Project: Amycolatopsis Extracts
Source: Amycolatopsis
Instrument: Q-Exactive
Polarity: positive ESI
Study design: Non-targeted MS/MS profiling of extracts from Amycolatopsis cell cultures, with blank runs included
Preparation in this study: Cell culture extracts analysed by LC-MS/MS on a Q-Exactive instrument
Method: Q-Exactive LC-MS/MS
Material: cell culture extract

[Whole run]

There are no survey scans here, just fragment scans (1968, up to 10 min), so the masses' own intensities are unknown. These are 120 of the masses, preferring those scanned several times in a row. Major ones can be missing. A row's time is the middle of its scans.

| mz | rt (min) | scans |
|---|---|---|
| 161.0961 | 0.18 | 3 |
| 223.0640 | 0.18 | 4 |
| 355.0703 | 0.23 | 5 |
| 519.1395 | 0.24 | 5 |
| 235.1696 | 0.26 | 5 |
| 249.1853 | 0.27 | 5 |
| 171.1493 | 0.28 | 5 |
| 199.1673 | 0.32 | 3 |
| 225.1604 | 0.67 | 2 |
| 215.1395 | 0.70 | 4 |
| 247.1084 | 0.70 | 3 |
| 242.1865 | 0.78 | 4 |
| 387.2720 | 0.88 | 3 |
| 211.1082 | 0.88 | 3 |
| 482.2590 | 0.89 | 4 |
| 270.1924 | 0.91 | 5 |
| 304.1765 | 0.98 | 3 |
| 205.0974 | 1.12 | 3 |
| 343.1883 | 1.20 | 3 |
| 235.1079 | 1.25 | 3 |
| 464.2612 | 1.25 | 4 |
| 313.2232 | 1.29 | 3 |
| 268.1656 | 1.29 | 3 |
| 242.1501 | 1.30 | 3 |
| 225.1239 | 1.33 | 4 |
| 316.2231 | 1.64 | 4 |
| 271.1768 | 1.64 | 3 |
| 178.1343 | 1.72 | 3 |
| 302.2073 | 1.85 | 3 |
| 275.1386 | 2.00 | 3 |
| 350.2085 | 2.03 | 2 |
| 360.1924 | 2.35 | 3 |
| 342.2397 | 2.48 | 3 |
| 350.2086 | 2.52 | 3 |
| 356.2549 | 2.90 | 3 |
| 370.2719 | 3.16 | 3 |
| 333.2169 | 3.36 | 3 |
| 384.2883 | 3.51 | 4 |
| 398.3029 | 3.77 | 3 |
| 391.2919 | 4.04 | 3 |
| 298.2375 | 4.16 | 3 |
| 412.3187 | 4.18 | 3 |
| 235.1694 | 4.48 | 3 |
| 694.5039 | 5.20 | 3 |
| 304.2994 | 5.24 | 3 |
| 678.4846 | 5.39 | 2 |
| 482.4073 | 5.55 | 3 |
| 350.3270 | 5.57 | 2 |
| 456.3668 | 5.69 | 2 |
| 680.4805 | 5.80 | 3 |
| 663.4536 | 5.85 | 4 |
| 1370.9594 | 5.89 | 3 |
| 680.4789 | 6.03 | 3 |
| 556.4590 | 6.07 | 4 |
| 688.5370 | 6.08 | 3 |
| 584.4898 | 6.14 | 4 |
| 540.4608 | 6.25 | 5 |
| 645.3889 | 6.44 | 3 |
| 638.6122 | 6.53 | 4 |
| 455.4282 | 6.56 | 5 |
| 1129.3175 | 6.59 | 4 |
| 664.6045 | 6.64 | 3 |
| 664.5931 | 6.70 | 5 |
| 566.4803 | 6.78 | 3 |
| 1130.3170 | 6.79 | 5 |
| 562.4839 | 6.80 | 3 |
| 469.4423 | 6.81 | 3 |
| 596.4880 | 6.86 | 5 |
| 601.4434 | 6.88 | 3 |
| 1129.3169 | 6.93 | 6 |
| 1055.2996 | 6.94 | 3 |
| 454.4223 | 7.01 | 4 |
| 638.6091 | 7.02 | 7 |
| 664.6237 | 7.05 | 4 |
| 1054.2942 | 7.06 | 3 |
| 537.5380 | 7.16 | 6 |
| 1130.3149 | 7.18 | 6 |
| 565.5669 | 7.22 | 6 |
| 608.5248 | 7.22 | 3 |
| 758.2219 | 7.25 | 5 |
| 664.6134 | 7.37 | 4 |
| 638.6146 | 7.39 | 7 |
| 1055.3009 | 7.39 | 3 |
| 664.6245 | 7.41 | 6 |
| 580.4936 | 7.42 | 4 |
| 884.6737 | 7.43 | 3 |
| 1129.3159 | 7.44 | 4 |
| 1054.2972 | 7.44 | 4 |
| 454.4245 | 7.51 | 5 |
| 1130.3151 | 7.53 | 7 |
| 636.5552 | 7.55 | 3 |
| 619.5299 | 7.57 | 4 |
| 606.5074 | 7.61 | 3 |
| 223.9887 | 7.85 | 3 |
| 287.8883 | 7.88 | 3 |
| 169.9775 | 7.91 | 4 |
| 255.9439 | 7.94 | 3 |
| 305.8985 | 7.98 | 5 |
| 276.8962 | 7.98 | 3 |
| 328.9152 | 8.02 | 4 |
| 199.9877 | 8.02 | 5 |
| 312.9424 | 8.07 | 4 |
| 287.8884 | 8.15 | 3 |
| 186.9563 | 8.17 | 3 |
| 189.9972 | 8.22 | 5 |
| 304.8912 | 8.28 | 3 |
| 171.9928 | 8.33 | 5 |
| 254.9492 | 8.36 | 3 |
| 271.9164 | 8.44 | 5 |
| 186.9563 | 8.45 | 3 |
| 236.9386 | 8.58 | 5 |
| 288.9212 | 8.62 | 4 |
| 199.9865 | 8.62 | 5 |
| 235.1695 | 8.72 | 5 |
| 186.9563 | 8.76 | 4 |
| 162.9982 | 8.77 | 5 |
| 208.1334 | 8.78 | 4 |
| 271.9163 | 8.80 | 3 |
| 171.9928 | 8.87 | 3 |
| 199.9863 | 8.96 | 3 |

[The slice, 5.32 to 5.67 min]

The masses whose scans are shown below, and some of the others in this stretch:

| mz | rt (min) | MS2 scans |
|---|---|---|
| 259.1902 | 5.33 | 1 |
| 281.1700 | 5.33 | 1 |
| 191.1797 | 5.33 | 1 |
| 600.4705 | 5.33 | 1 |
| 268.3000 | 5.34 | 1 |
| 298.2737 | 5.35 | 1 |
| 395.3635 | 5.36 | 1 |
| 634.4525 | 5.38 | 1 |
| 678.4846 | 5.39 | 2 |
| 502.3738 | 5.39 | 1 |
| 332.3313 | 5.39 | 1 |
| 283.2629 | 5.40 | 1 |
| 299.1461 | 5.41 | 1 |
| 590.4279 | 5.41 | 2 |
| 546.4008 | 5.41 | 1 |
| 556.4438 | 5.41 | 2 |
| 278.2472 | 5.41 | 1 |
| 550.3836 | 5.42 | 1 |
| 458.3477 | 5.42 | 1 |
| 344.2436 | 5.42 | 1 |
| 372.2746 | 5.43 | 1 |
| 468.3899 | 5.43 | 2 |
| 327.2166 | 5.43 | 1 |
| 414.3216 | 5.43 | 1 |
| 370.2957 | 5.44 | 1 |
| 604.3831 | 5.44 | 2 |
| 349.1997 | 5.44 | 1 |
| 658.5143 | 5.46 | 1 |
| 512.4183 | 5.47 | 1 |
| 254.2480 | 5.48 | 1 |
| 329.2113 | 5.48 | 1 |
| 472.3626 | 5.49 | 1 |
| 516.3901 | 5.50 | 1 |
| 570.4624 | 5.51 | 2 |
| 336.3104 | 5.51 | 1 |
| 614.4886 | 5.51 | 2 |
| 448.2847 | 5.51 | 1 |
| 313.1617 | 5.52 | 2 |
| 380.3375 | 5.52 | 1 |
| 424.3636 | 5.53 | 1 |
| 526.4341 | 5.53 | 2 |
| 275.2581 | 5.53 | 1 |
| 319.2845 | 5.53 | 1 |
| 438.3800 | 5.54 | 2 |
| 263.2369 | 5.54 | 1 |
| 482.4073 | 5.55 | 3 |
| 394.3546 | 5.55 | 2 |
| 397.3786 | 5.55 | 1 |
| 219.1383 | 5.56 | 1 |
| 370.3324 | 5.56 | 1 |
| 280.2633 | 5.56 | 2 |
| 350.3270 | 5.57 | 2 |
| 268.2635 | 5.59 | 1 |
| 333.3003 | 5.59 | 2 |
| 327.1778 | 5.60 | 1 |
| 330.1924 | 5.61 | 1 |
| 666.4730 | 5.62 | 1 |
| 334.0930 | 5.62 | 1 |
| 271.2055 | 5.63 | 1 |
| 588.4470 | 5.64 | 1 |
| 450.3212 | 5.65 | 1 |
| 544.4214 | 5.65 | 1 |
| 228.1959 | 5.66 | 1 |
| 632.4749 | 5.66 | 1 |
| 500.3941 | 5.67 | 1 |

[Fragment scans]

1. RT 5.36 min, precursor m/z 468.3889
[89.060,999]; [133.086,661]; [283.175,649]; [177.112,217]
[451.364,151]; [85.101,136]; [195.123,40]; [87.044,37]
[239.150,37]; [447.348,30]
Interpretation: Likely formula C24H50O7 ([M+NH4]+, ion C24H54NO7+). Estimated probability 0.84. Likely class: Organooxygen compounds.
Fragment ions:
451.364 = C24H51O7+ loss of NH3
283.175 = C12H27O7+
85.101 = C6H13+
Ranked candidates for C24H50O7 [M+NH4]+:
Hexaethylene glycol monododecyl ether, CCCCCCCCCCCCOCCOCCOCCOCCOCCOCCO (0.38)
CCCCCCCCCCC(C)OCCOCCOCCOCCOCCOCCO (in silico) (0.05)
not listed (0.57)

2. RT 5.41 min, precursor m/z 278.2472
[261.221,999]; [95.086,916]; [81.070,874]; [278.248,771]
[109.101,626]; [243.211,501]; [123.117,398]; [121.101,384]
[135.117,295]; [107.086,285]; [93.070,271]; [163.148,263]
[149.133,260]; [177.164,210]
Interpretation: Ion formula C18H32NO+; adduct and structure open. Estimated probability 0.96.
Fragment ions:
278.248 = C18H32NO+ (precursor)
261.221 = C18H29O+ loss of NH3
243.211 = C18H27+ loss of H2O + NH3
177.164 = C13H21+
163.148 = C12H19+
149.133 = C11H17+
135.117 = C10H15+
123.117 = C9H15+
121.101 = C9H13+
109.101 = C8H13+
107.086 = C8H11+
95.086 = C7H11+
93.070 = C7H9+
81.070 = C6H9+

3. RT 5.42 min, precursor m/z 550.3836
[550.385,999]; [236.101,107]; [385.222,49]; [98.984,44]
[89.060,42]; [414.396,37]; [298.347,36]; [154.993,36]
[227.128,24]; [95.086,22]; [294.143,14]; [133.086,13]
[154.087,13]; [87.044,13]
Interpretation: By mass alone: 154.087 C8H12NO2+, 133.086 C6H13O3+, 95.086 C7H11+, 89.060 C4H9O2+, 87.044 C4H7O2+. No formula scored well. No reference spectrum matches.

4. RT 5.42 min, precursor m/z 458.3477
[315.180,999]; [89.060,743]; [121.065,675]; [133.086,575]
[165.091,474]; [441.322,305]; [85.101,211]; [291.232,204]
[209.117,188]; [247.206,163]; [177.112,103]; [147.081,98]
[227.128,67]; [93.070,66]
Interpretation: Likely formula C25H44O6 ([M+NH4]+, ion C25H48NO6+). Estimated probability 1.00. Likely class: Benzene and substituted derivatives.
Fragment ions:
441.322 = C25H45O6+ loss of NH3
315.180 = C16H27O6+
247.206 = C17H27O+
227.128 = C12H19O4+
209.117 = C12H17O3+
165.091 = C10H13O2+
147.081 = C10H11O+
121.065 = C8H9O+
93.070 = C7H9+
85.101 = C6H13+
Ranked candidates for C25H44O6 [M+NH4]+:
CCCCCCC(C)(C)c1ccc(OCCOCCOCCOCCOCCO)cc1 (0.28)
CCCCCCCCCc1ccc(OCCOCCOCCOCCOCCO)cc1 (0.14)
not listed (0.58)

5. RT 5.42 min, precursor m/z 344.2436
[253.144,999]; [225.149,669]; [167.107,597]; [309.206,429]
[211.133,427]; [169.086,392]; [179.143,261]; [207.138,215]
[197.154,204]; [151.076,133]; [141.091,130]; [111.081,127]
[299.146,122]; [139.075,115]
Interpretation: Likely formula C18H30O5 ([M+NH4]+, ion C18H34NO5+). Estimated probability 0.99.
Fragment ions:
309.206 = C18H29O4+ loss of H2O + NH3
225.149 = C13H21O3+
211.133 = C12H19O3+
197.154 = C12H21O2+
179.143 = C12H19O+
169.086 = C9H13O3+
167.107 = C10H15O2+
151.076 = C9H11O2+
141.091 = C8H13O2+
139.075 = C8H11O2+
111.081 = C7H11O+

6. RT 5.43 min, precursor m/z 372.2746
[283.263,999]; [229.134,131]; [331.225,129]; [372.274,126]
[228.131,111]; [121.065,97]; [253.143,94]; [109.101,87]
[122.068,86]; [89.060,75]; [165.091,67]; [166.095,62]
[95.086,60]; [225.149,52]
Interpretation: Best ion formula, uncertain: C20H38NO5+. Estimated probability 0.66.
Fragment ions:
372.274 = C20H38NO5+ (precursor)
283.263 = C18H35O2+ loss of C2H3NO3
225.149 = C13H21O3+
165.091 = C10H13O2+
121.065 = C8H9O+
109.101 = C8H13+
95.086 = C7H11+

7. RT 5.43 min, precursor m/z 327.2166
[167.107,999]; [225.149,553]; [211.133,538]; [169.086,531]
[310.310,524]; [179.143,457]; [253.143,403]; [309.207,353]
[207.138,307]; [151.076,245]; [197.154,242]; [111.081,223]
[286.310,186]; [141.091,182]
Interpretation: Appears at about the same time as scan 5, and the two masses fit one molecule, C18H30O5, as [M+NH4]+ there and [M+H]+ here. That would make the ion C18H31O5+.
Fragment ions:
309.207 = C18H29O4+ loss of H2O
253.143 = C14H21O4+ loss of C4H10O
225.149 = C13H21O3+
211.133 = C12H19O3+
207.138 = C13H19O2+
197.154 = C12H21O2+
179.143 = C12H19O+
169.086 = C9H13O3+
167.107 = C10H15O2+
151.076 = C9H11O2+
141.091 = C8H13O2+
111.081 = C7H11O+

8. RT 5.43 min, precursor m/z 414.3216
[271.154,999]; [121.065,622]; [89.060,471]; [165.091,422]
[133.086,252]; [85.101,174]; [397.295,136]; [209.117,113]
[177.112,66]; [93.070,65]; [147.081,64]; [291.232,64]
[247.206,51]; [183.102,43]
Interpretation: Likely formula C23H40O5 ([M+NH4]+, ion C23H44NO5+). Estimated probability 1.00.
Fragment ions:
397.295 = C23H41O5+ loss of NH3
271.154 = C14H23O5+
209.117 = C12H17O3+
183.102 = C10H15O3+
165.091 = C10H13O2+
147.081 = C10H11O+
121.065 = C8H9O+
93.070 = C7H9+
85.101 = C6H13+

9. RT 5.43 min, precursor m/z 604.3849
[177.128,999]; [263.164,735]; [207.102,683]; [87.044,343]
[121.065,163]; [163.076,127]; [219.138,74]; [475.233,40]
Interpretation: [M+NH4]+ of C34H50O8, probably Cc1cc(CCC(=O)OCCOCCOCCOC(=O)CCc2cc(C)c(O)c(C(C)(C)C)c2)cc(C(C)(C)C)c1O. Estimated probability 0.85. Likely class: Benzene and substituted derivatives.
Fragment ions:
475.233 = C26H35O8+
263.164 = C16H23O3+ from *CCOC(=O)CCc1cc(C)c(O)c(C(C)(C)C)c1
219.138 = C14H19O2+ from *C(=O)CCc1cc(C)c(O)c(C(C)(C)C)c1
207.102 = C12H15O3+
177.128 = C12H17O+ from *Cc1cc(C)c(O)c(C(C)(C)C)c1
163.076 = C10H11O2+
121.065 = C8H9O+
87.044 = C4H7O2+
Ranked candidates for C34H50O8 [M+NH4]+:
Cc1cc(CCC(=O)OCCOCCOCCOC(=O)CCc2cc(C)c(O)c(C(C)(C)C)c2)cc(C(C)(C)C)c1O (0.85)
not listed (0.15)

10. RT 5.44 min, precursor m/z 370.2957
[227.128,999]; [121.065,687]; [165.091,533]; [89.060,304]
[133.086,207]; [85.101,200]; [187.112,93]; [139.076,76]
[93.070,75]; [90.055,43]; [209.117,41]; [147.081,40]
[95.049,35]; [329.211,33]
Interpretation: Likely formula C21H36O4 ([M+NH4]+, ion C21H40NO4+). Estimated probability 0.99. Likely class: Phenol ethers.
Fragment ions:
227.128 = C12H19O4+
187.112 = C13H15O+
165.091 = C10H13O2+
147.081 = C10H11O+
139.076 = C8H11O2+
121.065 = C8H9O+
93.070 = C7H9+
85.101 = C6H13+
Ranked candidates for C21H36O4 [M+NH4]+:
CCCCCCC(C)(C)c1ccc(OCCOCCOCCO)cc1 (0.29)
not listed (0.71)

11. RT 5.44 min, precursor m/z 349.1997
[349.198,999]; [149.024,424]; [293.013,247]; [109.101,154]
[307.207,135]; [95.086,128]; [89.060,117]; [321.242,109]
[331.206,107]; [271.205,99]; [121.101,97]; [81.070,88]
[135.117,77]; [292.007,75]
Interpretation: Elutes with scan 5, and together they fit one molecule, C18H30O5, as [M+NH4]+ there and [M+Na]+ here. That would make the ion C18H30NaO5+.
Fragment ions:
349.198 = C18H30NaO5+ (precursor)
271.205 = C17H28NaO+ loss of CH2O4
149.024 = C8H5O3+
135.117 = C10H15+
121.101 = C9H13+
109.101 = C8H13+
95.086 = C7H11+
81.070 = C6H9+

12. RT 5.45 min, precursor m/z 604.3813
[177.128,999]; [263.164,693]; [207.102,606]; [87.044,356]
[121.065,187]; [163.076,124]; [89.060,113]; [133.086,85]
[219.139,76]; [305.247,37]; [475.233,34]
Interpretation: Likely Cc1cc(CCC(=O)OCCOCCOCCOC(=O)CCc2cc(C)c(O)c(C(C)(C)C)c2)cc(C(C)(C)C)c1O or a close isomer (C34H50O8, [M+NH4]+). Estimated probability 0.80.
Fragment ions:
263.164 = C16H23O3+
219.139 = C14H19O2+
207.102 = C12H15O3+
177.128 = C12H17O+
163.076 = C10H11O2+
121.065 = C8H9O+
87.044 = C4H7O2+
Ranked candidates for C34H50O8 [M+NH4]+:
Cc1cc(CCC(=O)OCCOCCOCCOC(=O)CCc2cc(C)c(O)c(C(C)(C)C)c2)cc(C(C)(C)C)c1O (0.27)
Cc1cc(O)c(C(C)(C)C)cc1CCC(=O)OCCOCCOCCOC(=O)CCc1cc(C(C)(C)C)c(O)cc1C (0.08)
CCCCc1cc(CCC(=O)OCCOCCOCCOC(=O)CCc2cc(C)c(O)c(CCCC)c2)cc(C)c1O (0.04)
Cc1cc(CCC(=O)OCCOCCOCCOC(=O)CCc2cc(C)c(O)c(CC(C)C)c2)cc(CC(C)C)c1O (0.04)
Cc1c(CCC(=O)OCCOCCOCCOC(=O)CCc2ccc(O)c(C(C)(C)C)c2C)ccc(O)c1C(C)(C)C (0.03)
not listed (0.54)

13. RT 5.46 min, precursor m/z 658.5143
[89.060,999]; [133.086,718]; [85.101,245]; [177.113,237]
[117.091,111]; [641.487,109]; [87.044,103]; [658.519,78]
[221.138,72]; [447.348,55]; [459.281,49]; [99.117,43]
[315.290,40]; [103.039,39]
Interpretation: Tentatively C13-Alcohol-10-ethoxylate, CCCCCCCCCCCCCOCCOCCOCCOCCOCCOCCOCCOCCOCCOCCO or a related isomer (C33H68O11, [M+NH4]+). Estimated probability 0.52. Likely class: Organooxygen compounds.
Fragment ions:
641.487 = C33H69O11+ loss of NH3
459.281 = C20H43O11+
221.138 = C10H21O5+
177.113 = C8H17O4+
133.086 = C6H13O3+
117.091 = C6H13O2+
99.117 = C7H15+
89.060 = C4H9O2+
87.044 = C4H7O2+
85.101 = C6H13+
Ranked candidates for C33H68O11 [M+NH4]+:
C13-Alcohol-10-ethoxylate, CCCCCCCCCCCCCOCCOCCOCCOCCOCCOCCOCCOCCOCCOCCO (0.41)
CC(C)CCCCCCCCCCOCCOCCOCCOCCOCCOCCOCCOCCOCCOCCO (0.05)
not listed (0.54)

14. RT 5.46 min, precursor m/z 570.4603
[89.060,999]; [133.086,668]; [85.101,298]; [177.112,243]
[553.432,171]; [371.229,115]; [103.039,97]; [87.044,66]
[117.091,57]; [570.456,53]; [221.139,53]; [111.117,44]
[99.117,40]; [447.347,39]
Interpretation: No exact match. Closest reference: Polidocanol, CCCCCCCCCCCCOCCOCCOCCOCCOCCOCCOCCOCCOCCO ([M+NH4]+ 600.4681), shifted by -30.0106 (-CH2O). Ion C29H64NO9+, neutral C29H60O9. The formula is firmer than the structure.
Fragment ions:
570.456 = C29H64NO9+ (precursor)
553.432 = C29H61O9+ loss of NH3
371.229 = C16H35O9+
221.139 = C10H21O5+
177.112 = C8H17O4+
133.086 = C6H13O3+
117.091 = C6H13O2+
111.117 = C8H15+
99.117 = C7H15+
89.060 = C4H9O2+
87.044 = C4H7O2+
85.101 = C6H13+

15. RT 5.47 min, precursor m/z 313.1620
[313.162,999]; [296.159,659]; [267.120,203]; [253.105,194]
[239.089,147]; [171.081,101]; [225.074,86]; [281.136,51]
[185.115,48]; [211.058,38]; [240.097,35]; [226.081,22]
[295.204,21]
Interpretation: Best ion formula, uncertain: C20H25OS+. Estimated probability 0.51.
Fragment ions:
313.162 = C20H25OS+ (precursor)
296.159 = C20H24S+•
281.136 = C19H21S+ loss of CH4O
267.120 = C18H19S+ loss of C2H6O
253.105 = C17H17S+ loss of C3H8O
239.089 = C16H15S+ loss of C4H10O
225.074 = C15H13S+ loss of C5H12O
211.058 = C14H11S+
171.081 = C12H11O+

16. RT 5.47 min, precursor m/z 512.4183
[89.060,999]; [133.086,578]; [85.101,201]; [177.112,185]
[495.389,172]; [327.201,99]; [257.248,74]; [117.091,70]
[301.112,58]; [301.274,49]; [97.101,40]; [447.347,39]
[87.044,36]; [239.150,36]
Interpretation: Likely Dodecylheptaglycol, CCCCCCCCCCCCOCCOCCOCCOCCOCCOCCOCCO or a close isomer (C26H54O8, [M+NH4]+). Estimated probability 0.70. Likely class: Organooxygen compounds.
Fragment ions:
495.389 = C26H55O8+ loss of NH3
327.201 = C14H31O8+
257.248 = C16H33O2+
177.112 = C8H17O4+
133.086 = C6H13O3+
117.091 = C6H13O2+
89.060 = C4H9O2+
85.101 = C6H13+

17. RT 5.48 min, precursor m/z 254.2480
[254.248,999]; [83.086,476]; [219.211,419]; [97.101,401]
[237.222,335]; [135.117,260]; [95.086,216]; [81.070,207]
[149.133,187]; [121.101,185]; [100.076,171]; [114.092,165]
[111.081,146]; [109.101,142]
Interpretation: Likely formula C16H31NO ([M+H]+, ion C16H32NO+). Estimated probability 0.74. Likely class: Fatty Acyls.
Fragment ions:
254.248 = C16H32NO+ (precursor)
237.222 = C16H29O+ loss of NH3
219.211 = C16H27+ loss of H2O + NH3
135.117 = C10H15+
121.101 = C9H13+
114.092 = C6H12NO+
111.081 = C7H11O+
109.101 = C8H13+
100.076 = C5H10NO+
97.101 = C7H13+
95.086 = C7H11+
83.086 = C6H11+
81.070 = C6H9+

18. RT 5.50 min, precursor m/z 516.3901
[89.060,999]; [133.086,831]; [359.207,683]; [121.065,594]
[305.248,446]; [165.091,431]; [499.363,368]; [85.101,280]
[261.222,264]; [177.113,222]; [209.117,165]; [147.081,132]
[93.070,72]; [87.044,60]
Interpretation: Tentatively CCCCCCCCCCc1ccc(OCCOCCOCCOCCOCCOCCO)cc1 or a related isomer (C28H50O7, [M+NH4]+). Estimated probability 0.52. Likely class: Benzene and substituted derivatives.
Fragment ions:
499.363 = C28H51O7+ loss of NH3
359.207 = C18H31O7+
261.222 = C18H29O+
209.117 = C12H17O3+
165.091 = C10H13O2+
147.081 = C10H11O+
121.065 = C8H9O+
93.070 = C7H9+
87.044 = C4H7O2+
85.101 = C6H13+
Ranked candidates for C28H50O7 [M+NH4]+:
CCCCCCCCCCc1ccc(OCCOCCOCCOCCOCCOCCO)cc1 (0.30)
CCCCCCCC(C)(C)c1ccc(OCCOCCOCCOCCOCCOCCO)cc1 (in silico) (0.03)
not listed (0.67)

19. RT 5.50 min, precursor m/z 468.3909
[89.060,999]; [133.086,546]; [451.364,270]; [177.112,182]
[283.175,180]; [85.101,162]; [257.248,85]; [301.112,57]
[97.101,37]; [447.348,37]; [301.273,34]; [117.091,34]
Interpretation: Likely formula C24H50O7 ([M+NH4]+, ion C24H54NO7+). Estimated probability 0.81. Likely class: Organooxygen compounds.
Fragment ions:
451.364 = C24H51O7+ loss of NH3
283.175 = C12H27O7+
257.248 = C16H33O2+
85.101 = C6H13+
Ranked candidates for C24H50O7 [M+NH4]+:
Hexaethylene glycol monododecyl ether, CCCCCCCCCCCCOCCOCCOCCOCCOCCOCCO (0.38)
CCCCCCCCCCC(C)OCCOCCOCCOCCOCCOCCO (in silico) (0.05)
not listed (0.57)

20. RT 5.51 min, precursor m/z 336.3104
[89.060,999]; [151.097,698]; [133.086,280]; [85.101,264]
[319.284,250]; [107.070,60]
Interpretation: Likely Triethylene Glycol Monododecyl Ether, CCCCCCCCCCCCOCCOCCOCCO or a close isomer (C18H38O4, [M+NH4]+). Estimated probability 0.72. Likely class: Organooxygen compounds.
Fragment ions:
319.284 = C18H39O4+ loss of NH3
151.097 = C6H15O4+
107.070 = C4H11O3+
85.101 = C6H13+

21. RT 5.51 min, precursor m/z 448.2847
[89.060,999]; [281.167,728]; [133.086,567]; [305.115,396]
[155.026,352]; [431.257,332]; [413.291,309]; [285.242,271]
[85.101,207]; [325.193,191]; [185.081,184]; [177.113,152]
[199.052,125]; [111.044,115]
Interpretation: Likely formula C23H39ClO5 ([M+NH4]+, ion C23H43ClNO5+). Estimated probability 0.71.
Fragment ions:
431.257 = C23H40ClO5+ loss of NH3
305.115 = C14H22ClO5+
285.242 = C17H33O3+
199.052 = C10H12ClO2+
185.081 = C9H13O4+
155.026 = C8H8ClO+
111.044 = C6H7O2+
85.101 = C6H13+

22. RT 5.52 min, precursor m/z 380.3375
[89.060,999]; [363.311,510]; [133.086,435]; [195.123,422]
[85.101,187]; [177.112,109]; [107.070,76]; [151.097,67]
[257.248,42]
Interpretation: Likely 3,6,9,12-Tetraoxatetracosan-1-ol, CCCCCCCCCCCCOCCOCCOCCOCCO or a close isomer (C20H42O5, [M+NH4]+). Estimated probability 0.83. Likely class: Organooxygen compounds.
Fragment ions:
363.311 = C20H43O5+ loss of NH3
195.123 = C8H19O5+
151.097 = C6H15O4+
107.070 = C4H11O3+
85.101 = C6H13+

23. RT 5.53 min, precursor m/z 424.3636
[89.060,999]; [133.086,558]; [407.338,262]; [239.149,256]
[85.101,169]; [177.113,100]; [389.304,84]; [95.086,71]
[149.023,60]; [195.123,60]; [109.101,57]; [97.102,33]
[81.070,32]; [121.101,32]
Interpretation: Likely Laureth-5, CCCCCCCCCCCCOCCOCCOCCOCCOCCO or a close isomer (C22H46O6, [M+NH4]+). Estimated probability 0.80. Likely class: Organooxygen compounds.
Fragment ions:
407.338 = C22H47O6+ loss of NH3
239.149 = C10H23O6+
195.123 = C8H19O5+
109.101 = C8H13+
95.086 = C7H11+
85.101 = C6H13+

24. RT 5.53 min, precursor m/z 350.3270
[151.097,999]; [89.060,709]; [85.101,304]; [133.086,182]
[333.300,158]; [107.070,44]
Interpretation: Tentatively 2-[2-(2-tridecoxyethoxy)ethoxy]ethanol, CCCCCCCCCCCCCOCCOCCOCCO or a related isomer (C19H40O4, [M+NH4]+). Estimated probability 0.57. Likely class: Organooxygen compounds.
Fragment ions:
333.300 = C19H41O4+ loss of NH3
151.097 = C6H15O4+
107.070 = C4H11O3+
85.101 = C6H13+

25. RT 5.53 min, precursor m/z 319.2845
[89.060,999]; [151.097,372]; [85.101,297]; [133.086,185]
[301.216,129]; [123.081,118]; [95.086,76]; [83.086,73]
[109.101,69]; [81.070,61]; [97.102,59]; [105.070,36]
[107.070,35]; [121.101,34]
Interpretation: Elutes with scan 20, and the two masses fit one molecule, C18H38O4, as [M+NH4]+ there and [M+H]+ here. Likely Triethylene Glycol Monododecyl Ether, CCCCCCCCCCCCOCCOCCOCCO or a close isomer (C18H38O4, [M+H]+). Estimated probability 0.77. Likely class: Organooxygen compounds.
Fragment ions:
151.097 = C6H15O4+
123.081 = C8H11O+
109.101 = C8H13+
97.102 = C7H13+
95.086 = C7H11+
85.101 = C6H13+
83.086 = C6H11+
81.070 = C6H9+

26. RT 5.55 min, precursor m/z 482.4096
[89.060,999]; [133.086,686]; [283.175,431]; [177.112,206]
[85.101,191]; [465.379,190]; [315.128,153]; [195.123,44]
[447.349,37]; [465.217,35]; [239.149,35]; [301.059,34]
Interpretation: By mass alone: 133.086 C6H13O3+, 89.060 C4H9O2+, 85.101 C6H13+. No formula scored well. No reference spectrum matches.

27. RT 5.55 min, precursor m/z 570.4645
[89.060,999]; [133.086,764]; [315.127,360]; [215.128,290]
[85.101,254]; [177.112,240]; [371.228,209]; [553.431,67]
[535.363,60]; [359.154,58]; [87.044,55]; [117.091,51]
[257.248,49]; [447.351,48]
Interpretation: By mass alone: 133.086 C6H13O3+, 117.091 C6H13O2+, 89.060 C4H9O2+, 87.044 C4H7O2+, 85.101 C6H13+. No formula scored well. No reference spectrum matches.

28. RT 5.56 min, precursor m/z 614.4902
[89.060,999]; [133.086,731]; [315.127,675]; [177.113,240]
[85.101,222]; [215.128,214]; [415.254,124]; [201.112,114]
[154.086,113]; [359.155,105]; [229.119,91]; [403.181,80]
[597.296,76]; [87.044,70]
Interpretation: By mass alone: 154.086 C8H12NO2+, 133.086 C6H13O3+, 89.060 C4H9O2+, 87.044 C4H7O2+, 85.101 C6H13+. No formula scored well. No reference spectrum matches.

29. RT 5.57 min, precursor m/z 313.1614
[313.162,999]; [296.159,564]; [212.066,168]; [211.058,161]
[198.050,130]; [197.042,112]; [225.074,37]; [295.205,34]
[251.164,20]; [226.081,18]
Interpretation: Best ion formula, uncertain: C20H25OS+. Estimated probability 0.51.
Fragment ions:
313.162 = C20H25OS+ (precursor)
296.159 = C20H24S+•
225.074 = C15H13S+ loss of C5H12O
212.066 = C14H12S+•
211.058 = C14H11S+
198.050 = C13H10S+•
197.042 = C13H9S+

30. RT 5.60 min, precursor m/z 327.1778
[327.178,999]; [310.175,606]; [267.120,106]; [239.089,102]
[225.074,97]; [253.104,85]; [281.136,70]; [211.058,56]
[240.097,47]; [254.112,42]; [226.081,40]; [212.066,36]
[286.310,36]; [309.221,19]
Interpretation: Best ion formula, uncertain: C21H27OS+. Estimated probability 0.61.
Fragment ions:
327.178 = C21H27OS+ (precursor)
310.175 = C21H26S+•
281.136 = C19H21S+ loss of C2H6O
267.120 = C18H19S+ loss of C3H8O
253.104 = C17H17S+ loss of C4H10O
239.089 = C16H15S+ loss of C5H12O
225.074 = C15H13S+
211.058 = C14H11S+

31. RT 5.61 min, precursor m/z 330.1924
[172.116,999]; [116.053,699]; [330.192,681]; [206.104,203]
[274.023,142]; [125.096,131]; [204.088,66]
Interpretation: By mass alone: 125.096 C8H13O+. Candidate ion formulas, none certain: C17H32NOS2+ 0.40. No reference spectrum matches.

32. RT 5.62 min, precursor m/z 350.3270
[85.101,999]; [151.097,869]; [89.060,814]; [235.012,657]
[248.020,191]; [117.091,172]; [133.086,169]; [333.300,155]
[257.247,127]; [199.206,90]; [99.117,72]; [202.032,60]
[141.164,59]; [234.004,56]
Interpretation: Likely formula C19H40O4 ([M+NH4]+, ion C19H44NO4+). Estimated probability 0.90. Likely class: Organooxygen compounds.
Fragment ions:
333.300 = C19H41O4+ loss of NH3
257.247 = C16H33O2+
151.097 = C6H15O4+
141.164 = C10H21+
117.091 = C6H13O2+
99.117 = C7H15+
85.101 = C6H13+
Ranked candidates for C19H40O4 [M+NH4]+:
2-[2-(2-tridecoxyethoxy)ethoxy]ethanol, CCCCCCCCCCCCCOCCOCCOCCO (0.46)
2-[2-[2-(11-methyldodecoxy)ethoxy]ethoxy]ethanol, CC(C)CCCCCCCCCCOCCOCCOCCO (0.05)
CCCCCCCCCCCCOCCCOCCOCCO (in silico) (0.03)
not listed (0.46)

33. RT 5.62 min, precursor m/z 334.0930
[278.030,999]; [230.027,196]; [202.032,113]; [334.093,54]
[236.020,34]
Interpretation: Best ion formula, uncertain: C17H20NO2S2+. Estimated probability 0.52.
Fragment ions:
334.093 = C17H20NO2S2+ (precursor)
278.030 = C13H12NO2S2+ loss of C4H8
230.027 = C12H8NO2S+
202.032 = C11H8NOS+

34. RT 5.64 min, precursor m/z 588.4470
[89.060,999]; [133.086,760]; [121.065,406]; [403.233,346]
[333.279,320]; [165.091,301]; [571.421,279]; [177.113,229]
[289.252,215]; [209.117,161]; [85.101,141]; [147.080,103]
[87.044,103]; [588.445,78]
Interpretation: Tentatively CCCCCCCCCCCCc1ccc(OCCOCCOCCOCCOCCOCCOCCO)cc1 or a related isomer (C32H58O8, [M+NH4]+). Estimated probability 0.52.
Fragment ions:
588.445 = C32H62NO8+ (precursor)
571.421 = C32H59O8+ loss of NH3
403.233 = C20H35O8+
289.252 = C20H33O+
209.117 = C12H17O3+
165.091 = C10H13O2+
147.080 = C10H11O+
121.065 = C8H9O+
87.044 = C4H7O2+
85.101 = C6H13+
Ranked candidates for C32H58O8 [M+NH4]+:
CCCCCCCCCCCCc1ccc(OCCOCCOCCOCCOCCOCCOCCO)cc1 (0.09)
CCCCCCCCCCC(C)c1ccc(OCCOCCOCCOCCOCCOCCOCCO)cc1 (in silico) (0.03)
not listed (0.88)

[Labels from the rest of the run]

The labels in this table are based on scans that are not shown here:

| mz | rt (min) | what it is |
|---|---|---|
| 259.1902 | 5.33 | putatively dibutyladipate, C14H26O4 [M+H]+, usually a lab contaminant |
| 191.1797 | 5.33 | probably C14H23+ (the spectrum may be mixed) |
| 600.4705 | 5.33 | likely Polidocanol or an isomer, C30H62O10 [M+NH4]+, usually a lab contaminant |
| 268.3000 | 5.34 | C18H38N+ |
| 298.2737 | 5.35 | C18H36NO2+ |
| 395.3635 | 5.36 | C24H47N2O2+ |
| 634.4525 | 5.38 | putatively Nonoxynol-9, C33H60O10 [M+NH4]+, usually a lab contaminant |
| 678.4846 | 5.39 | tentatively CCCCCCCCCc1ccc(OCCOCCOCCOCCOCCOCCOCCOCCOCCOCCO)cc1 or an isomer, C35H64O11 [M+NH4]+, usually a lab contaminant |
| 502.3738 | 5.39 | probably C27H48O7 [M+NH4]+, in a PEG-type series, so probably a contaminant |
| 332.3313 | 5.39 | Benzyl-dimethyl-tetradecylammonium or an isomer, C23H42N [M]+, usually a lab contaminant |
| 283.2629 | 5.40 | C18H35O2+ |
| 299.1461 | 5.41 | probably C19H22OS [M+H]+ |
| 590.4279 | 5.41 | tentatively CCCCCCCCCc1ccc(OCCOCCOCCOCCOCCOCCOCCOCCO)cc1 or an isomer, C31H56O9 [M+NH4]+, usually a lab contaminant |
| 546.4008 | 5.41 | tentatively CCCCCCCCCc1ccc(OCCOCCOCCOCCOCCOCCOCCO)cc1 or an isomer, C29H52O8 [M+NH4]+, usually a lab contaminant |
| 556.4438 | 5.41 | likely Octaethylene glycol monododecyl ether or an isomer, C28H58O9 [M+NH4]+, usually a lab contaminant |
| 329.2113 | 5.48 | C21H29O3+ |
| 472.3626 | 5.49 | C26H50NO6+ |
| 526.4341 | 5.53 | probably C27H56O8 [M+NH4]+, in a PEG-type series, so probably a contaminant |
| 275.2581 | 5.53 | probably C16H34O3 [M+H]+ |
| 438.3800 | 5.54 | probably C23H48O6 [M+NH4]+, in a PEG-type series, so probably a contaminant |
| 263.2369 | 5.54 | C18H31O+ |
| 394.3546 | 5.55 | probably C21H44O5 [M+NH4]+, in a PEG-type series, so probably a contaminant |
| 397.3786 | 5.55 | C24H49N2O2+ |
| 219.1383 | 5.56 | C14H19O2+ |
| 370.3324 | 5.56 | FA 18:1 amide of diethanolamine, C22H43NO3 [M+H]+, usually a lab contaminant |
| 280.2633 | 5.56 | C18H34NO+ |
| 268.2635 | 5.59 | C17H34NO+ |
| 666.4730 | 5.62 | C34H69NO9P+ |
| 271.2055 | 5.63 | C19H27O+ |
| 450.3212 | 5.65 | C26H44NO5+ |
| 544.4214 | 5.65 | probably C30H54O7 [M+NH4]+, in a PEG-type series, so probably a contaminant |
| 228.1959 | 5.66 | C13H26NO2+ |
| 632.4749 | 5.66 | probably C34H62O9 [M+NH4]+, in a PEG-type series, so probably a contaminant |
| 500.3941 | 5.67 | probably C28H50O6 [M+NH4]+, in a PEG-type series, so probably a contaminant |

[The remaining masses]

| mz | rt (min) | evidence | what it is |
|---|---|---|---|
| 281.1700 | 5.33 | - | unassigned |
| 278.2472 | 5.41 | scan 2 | C18H32NO+ |
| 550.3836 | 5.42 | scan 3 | unassigned |
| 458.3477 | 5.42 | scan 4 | probably C25H44O6 [M+NH4]+, in a PEG-type series, so probably a contaminant |
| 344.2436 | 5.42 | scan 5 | probably C18H30O5 [M+NH4]+ |
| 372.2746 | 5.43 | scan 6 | tentatively C20H38NO5+ |
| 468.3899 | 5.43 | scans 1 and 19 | probably C24H50O7 [M+NH4]+ |
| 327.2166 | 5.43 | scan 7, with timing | probably [M+H]+ of the molecule that gives 344.2436 (C18H30O5) |
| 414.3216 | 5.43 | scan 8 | probably C23H40O5 [M+NH4]+, in a PEG-type series, so probably a contaminant |
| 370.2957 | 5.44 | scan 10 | probably C21H36O4 [M+NH4]+, in a PEG-type series, so probably a contaminant |
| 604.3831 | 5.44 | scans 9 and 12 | likely Cc1cc(CCC(=O)OCCOCCOCCOC(=O)CCc2cc(C)c(O)c(C(C)(C)C)c2)cc(C(C)(C)C)c1O, C34H50O8 [M+NH4]+, usually a lab contaminant |
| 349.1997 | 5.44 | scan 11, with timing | probably [M+Na]+ of the molecule that gives 344.2436 (C18H30O5) |
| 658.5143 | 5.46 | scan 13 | tentatively C13-Alcohol-10-ethoxylate or an isomer, C33H68O11 [M+NH4]+, usually a lab contaminant |
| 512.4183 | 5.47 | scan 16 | likely Dodecylheptaglycol or an isomer, C26H54O8 [M+NH4]+, usually a lab contaminant |
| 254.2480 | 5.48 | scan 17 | probably C16H31NO [M+H]+ |
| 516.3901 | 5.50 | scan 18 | tentatively CCCCCCCCCCc1ccc(OCCOCCOCCOCCOCCOCCO)cc1 or an isomer, C28H50O7 [M+NH4]+, usually a lab contaminant |
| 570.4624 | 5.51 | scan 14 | probably C29H60O9 [M+NH4]+ |
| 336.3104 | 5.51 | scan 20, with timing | probably [M+NH4]+ of the molecule that gives 319.2845 (likely Triethylene Glycol Monododecyl Ether or an isomer), usually a lab contaminant |
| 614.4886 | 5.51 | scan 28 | unassigned |
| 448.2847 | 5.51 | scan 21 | probably C23H39ClO5 [M+NH4]+ |
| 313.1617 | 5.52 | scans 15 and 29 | tentatively C20H25OS+ |
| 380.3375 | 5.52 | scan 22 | likely 3,6,9,12-Tetraoxatetracosan-1-ol or an isomer, C20H42O5 [M+NH4]+, usually a lab contaminant |
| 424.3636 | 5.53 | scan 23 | likely Laureth-5 or an isomer, C22H46O6 [M+NH4]+, usually a lab contaminant |
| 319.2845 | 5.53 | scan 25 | likely Triethylene Glycol Monododecyl Ether or an isomer, C18H38O4 [M+H]+, usually a lab contaminant |
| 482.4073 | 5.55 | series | likely a PEG-type polymer or detergent, in a series with steps of C2H4O |
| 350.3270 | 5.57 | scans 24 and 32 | tentatively 2-[2-(2-tridecoxyethoxy)ethoxy]ethanol or an isomer, C19H40O4 [M+NH4]+, usually a lab contaminant |
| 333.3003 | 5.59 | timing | probably [M+H]+ of the molecule that gives 350.3270 (tentatively 2-[2-(2-tridecoxyethoxy)ethoxy]ethanol or an isomer), usually a lab contaminant |
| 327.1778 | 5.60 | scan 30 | tentatively C21H27OS+ |
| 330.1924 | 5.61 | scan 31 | unassigned |
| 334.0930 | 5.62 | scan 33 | tentatively C17H20NO2S2+ |
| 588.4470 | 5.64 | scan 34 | tentatively CCCCCCCCCCCCc1ccc(OCCOCCOCCOCCOCCOCCOCCO)cc1 or an isomer, C32H58O8 [M+NH4]+, usually a lab contaminant |

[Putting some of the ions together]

- At 5.42 min, 3 masses probably come from one molecule, C18H30O5: 344.2436 [M+NH4]+, 327.2166 [M+H]+ and 349.1997 [M+Na]+.
- At 5.53 min, 2 masses probably come from one molecule, likely Triethylene Glycol Monododecyl Ether or an isomer (C18H38O4), usually a lab contaminant: 319.2845 [M+H]+ and 336.3104 [M+NH4]+.
- At 5.57 min, 2 masses probably come from one molecule, tentatively 2-[2-(2-tridecoxyethoxy)ethoxy]ethanol or an isomer (C19H40O4), usually a lab contaminant: 350.3270 [M+NH4]+ and 333.3003 [M+H]+.